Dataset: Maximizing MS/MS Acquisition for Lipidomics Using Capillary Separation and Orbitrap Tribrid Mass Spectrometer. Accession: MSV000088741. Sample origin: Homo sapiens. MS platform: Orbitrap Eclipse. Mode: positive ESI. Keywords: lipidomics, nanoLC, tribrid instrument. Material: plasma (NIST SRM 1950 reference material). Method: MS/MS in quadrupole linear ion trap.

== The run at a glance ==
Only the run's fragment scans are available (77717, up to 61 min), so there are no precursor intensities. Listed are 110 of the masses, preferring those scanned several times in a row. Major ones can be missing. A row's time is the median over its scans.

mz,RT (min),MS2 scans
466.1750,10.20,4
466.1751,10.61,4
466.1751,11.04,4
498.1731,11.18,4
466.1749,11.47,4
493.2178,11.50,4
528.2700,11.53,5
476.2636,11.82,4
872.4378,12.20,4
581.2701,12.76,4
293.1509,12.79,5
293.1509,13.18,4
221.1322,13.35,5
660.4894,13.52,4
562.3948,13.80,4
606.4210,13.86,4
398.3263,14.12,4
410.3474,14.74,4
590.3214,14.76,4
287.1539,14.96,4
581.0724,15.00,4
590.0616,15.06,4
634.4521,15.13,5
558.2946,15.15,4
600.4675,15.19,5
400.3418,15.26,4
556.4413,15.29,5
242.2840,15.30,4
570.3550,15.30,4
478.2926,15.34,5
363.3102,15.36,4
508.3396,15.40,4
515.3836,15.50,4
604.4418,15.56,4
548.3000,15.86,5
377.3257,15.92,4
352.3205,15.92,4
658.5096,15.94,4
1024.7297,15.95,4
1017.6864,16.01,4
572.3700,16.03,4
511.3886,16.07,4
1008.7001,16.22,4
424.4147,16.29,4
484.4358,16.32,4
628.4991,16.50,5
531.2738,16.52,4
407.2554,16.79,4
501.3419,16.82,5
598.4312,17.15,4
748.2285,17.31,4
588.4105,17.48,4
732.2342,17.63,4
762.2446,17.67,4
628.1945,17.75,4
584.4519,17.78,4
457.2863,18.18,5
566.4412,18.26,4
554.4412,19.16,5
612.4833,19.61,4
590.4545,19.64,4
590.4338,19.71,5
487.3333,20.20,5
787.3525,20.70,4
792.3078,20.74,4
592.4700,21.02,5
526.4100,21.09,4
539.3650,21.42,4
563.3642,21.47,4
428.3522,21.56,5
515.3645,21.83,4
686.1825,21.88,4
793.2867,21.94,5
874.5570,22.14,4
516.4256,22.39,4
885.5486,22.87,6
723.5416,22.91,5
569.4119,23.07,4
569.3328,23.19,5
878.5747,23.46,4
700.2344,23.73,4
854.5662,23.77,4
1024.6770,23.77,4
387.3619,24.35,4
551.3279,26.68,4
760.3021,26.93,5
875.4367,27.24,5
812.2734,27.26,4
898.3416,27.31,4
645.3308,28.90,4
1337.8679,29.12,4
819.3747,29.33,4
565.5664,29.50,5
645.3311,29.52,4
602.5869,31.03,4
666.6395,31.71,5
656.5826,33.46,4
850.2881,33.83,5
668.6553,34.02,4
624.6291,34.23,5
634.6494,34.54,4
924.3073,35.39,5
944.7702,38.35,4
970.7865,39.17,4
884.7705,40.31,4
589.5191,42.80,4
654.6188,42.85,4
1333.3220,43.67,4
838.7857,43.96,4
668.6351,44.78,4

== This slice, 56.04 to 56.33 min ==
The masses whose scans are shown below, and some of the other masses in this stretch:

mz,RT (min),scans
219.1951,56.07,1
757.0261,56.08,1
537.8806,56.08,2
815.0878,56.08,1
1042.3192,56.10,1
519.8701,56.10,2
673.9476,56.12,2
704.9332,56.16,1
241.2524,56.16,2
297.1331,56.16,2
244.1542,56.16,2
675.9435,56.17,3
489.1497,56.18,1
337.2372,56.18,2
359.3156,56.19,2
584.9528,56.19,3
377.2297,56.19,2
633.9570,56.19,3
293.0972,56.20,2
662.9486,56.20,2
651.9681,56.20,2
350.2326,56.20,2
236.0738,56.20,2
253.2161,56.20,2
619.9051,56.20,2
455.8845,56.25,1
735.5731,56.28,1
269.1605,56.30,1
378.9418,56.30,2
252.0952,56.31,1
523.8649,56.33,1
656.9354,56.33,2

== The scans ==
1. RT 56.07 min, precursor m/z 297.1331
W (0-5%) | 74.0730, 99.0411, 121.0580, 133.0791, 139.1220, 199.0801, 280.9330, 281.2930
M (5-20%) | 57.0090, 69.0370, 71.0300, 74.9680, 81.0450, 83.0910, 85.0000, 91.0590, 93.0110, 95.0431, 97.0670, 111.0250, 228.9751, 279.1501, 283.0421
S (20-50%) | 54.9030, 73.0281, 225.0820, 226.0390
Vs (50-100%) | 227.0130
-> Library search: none. No confident formula.

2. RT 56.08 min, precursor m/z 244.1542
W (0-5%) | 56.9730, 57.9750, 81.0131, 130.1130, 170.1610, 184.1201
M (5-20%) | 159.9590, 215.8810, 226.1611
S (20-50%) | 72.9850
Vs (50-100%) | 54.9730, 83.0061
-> Ion formula C12H22NO4+; adduct and structure open. A better scan would help confirm this. Much of the strong signal is not assigned to this ion.

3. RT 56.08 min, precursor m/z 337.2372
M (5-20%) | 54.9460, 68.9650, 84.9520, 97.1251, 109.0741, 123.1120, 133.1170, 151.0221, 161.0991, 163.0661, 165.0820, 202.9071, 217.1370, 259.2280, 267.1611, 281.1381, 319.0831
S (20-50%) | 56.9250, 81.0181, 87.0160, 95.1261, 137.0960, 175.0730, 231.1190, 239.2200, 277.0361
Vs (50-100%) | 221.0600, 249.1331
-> Tentative composition C20H33O4+. Much of the strong signal is not assigned to this ion.

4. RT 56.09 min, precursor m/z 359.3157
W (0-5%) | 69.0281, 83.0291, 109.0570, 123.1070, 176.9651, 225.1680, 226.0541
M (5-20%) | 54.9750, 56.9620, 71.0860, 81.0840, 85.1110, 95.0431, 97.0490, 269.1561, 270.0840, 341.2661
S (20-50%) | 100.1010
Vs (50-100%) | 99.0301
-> Ion formula C21H43O4+; adduct and structure open. A better scan would help confirm this. Much of the strong signal is not assigned to this ion.

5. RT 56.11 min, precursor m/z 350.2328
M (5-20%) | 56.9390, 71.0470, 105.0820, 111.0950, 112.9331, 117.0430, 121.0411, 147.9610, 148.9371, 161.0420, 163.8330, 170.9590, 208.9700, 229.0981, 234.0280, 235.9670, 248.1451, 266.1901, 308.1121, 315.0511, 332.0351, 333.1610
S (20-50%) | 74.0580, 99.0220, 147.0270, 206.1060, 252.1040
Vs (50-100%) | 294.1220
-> Tentative composition C20H32NO4+. Much of the strong signal is not assigned to this ion.

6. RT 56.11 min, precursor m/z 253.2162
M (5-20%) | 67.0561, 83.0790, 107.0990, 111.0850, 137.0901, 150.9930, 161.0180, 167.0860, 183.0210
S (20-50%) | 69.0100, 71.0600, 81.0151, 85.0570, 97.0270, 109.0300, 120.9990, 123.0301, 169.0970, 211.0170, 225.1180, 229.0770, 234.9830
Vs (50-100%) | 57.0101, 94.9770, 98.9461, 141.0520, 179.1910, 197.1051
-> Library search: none. No confident formula.

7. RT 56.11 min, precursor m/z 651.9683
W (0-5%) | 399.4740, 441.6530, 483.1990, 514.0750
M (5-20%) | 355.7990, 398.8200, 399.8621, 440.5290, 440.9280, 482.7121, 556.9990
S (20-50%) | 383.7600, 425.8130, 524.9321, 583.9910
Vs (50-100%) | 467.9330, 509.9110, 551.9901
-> Likely inorganic or metal-containing ion. Confidence 0.65.

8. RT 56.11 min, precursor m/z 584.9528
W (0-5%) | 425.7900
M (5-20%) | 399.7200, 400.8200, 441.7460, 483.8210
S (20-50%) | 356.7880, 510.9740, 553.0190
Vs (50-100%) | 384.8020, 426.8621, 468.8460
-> Likely inorganic or metal-containing ion. Confidence 0.65.

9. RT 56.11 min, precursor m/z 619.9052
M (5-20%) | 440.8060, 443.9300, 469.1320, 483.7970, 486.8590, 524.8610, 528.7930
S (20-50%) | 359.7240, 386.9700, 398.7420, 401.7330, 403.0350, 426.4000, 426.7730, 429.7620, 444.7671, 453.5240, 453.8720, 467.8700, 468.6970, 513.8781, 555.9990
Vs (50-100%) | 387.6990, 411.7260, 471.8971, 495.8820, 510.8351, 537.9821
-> Likely inorganic or metal-containing ion. Confidence 0.65.

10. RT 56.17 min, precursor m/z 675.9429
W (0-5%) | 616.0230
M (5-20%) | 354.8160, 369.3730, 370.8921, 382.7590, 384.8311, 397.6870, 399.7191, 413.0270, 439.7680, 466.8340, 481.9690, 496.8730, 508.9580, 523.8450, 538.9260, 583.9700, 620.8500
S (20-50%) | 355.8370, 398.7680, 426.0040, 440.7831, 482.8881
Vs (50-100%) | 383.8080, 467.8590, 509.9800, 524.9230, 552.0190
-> Likely inorganic or metal-containing ion. Confidence 0.65.

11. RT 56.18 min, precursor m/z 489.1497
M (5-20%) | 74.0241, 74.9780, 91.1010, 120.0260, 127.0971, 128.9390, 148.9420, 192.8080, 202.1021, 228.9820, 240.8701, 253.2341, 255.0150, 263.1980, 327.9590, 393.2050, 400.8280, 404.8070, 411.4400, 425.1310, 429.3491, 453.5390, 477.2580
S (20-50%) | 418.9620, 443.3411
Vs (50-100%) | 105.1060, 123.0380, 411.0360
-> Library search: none. No confident formula.

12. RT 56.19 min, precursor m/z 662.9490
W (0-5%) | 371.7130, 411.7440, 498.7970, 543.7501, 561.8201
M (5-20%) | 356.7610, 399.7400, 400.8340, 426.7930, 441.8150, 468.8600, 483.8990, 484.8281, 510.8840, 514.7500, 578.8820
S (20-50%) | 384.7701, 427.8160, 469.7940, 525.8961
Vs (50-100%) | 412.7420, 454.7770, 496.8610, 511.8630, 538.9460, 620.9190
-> Likely inorganic or metal-containing ion. Confidence 0.65.

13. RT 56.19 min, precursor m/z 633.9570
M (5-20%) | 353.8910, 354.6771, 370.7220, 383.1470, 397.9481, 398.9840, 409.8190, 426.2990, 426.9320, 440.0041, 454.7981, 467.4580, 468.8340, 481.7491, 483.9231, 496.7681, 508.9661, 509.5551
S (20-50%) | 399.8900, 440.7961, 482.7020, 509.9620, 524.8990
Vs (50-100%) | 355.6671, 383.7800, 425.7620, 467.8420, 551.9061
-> Likely inorganic or metal-containing ion. Confidence 0.65.

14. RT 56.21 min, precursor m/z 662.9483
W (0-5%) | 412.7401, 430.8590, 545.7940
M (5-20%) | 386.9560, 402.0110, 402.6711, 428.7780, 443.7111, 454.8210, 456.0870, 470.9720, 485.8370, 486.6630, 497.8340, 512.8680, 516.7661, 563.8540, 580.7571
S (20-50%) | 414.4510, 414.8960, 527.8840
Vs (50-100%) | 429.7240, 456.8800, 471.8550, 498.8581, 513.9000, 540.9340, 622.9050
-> Likely inorganic or metal-containing ion. Confidence 0.65.

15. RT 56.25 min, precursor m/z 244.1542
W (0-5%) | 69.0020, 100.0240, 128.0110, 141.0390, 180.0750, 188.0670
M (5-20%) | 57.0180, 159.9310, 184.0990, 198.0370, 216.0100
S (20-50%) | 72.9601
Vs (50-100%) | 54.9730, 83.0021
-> Ion formula C12H22NO4+; adduct and structure open. A better scan would help confirm this. Much of the strong signal is not assigned to this ion.

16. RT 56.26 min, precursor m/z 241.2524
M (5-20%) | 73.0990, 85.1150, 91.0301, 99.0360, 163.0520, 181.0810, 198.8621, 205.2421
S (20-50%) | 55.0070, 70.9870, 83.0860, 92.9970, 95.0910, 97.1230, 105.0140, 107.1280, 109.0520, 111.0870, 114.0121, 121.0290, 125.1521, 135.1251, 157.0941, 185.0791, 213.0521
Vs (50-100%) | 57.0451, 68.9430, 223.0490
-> Tentative composition C16H33O+. Much of the strong signal is not assigned to this ion.

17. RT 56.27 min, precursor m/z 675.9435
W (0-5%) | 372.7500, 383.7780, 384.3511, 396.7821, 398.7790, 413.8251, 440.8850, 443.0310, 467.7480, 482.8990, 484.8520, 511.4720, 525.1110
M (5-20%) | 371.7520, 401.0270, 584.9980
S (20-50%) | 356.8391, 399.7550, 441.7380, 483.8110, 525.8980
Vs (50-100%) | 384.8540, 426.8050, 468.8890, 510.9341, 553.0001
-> Likely inorganic or metal-containing ion. Confidence 0.65.

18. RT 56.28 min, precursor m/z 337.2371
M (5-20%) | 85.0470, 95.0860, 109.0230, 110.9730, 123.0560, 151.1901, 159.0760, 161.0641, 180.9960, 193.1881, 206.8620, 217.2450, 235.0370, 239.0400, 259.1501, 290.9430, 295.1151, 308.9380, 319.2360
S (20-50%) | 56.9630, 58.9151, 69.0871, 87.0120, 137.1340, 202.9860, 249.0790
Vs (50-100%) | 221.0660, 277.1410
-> Tentative composition C20H33O4+. Much of the strong signal is not assigned to this ion.

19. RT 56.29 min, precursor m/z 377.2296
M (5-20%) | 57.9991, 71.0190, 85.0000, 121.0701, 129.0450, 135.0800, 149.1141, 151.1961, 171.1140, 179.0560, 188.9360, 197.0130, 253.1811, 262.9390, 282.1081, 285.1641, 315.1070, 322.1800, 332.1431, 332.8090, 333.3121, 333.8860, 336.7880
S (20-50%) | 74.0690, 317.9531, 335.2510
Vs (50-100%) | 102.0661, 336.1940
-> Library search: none. No confident formula.

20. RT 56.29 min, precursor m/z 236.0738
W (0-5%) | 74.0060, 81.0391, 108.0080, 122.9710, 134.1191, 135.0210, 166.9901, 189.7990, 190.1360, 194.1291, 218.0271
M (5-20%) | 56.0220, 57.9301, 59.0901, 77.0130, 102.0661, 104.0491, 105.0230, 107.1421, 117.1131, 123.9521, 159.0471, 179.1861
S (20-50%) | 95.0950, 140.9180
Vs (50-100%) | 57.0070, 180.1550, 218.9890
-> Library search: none. No confident formula.

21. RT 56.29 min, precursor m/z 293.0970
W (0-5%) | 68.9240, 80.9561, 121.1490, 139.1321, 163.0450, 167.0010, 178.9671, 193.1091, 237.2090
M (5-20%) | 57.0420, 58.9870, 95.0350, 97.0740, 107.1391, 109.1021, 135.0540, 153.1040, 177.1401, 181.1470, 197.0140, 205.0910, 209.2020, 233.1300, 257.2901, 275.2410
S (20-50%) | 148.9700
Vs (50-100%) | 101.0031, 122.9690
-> Ion formula C19H14FO2+; adduct and structure open. A better scan would help confirm this.

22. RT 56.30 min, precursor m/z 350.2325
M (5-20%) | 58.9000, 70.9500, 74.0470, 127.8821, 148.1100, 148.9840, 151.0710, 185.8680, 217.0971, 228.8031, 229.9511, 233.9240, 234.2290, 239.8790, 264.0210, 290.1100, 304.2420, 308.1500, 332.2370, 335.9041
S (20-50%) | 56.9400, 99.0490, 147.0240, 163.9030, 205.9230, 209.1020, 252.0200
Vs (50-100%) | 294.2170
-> Tentative composition C20H32NO4+. Much of the strong signal is not assigned to this ion.

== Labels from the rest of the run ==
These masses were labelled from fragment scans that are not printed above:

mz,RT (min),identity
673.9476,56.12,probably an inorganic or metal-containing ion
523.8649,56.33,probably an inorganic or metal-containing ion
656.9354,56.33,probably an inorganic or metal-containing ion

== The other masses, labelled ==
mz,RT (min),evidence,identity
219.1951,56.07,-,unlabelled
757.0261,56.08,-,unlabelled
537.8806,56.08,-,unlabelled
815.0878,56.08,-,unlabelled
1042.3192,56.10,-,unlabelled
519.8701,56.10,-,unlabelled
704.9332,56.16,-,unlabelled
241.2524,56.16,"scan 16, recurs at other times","tentatively C16H33O+ (the spectrum may be mixed) (perhaps background, or a peak's tail)"
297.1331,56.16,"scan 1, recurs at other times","unlabelled (perhaps background, or a peak's tail)"
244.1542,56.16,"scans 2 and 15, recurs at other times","probably C12H22NO4+ (the spectrum may be mixed) (perhaps background, or a peak's tail)"
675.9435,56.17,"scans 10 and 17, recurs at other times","probably an inorganic or metal-containing ion (perhaps background, or a peak's tail)"
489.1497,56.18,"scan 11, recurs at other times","unlabelled (perhaps background, or a peak's tail)"
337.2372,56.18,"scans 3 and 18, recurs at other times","tentatively C20H33O4+ (the spectrum may be mixed) (perhaps background, or a peak's tail)"
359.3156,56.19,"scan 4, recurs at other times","probably C21H43O4+ (the spectrum may be mixed) (perhaps background, or a peak's tail)"
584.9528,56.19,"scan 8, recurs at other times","probably an inorganic or metal-containing ion (perhaps background, or a peak's tail)"
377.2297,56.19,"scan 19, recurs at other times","unlabelled (perhaps background, or a peak's tail)"
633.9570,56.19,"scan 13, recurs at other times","probably an inorganic or metal-containing ion (perhaps background, or a peak's tail)"
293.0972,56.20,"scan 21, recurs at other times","probably C19H14FO2+ (perhaps background, or a peak's tail)"
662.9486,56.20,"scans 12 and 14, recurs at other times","probably an inorganic or metal-containing ion (perhaps background, or a peak's tail)"
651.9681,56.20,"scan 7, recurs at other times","probably an inorganic or metal-containing ion (perhaps background, or a peak's tail)"
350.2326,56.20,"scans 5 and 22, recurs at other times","tentatively C20H32NO4+ (the spectrum may be mixed) (perhaps background, or a peak's tail)"
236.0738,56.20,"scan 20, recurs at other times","unlabelled (perhaps background, or a peak's tail)"
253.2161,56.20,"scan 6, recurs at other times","unlabelled (perhaps background, or a peak's tail)"
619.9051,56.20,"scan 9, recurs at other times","probably an inorganic or metal-containing ion (perhaps background, or a peak's tail)"
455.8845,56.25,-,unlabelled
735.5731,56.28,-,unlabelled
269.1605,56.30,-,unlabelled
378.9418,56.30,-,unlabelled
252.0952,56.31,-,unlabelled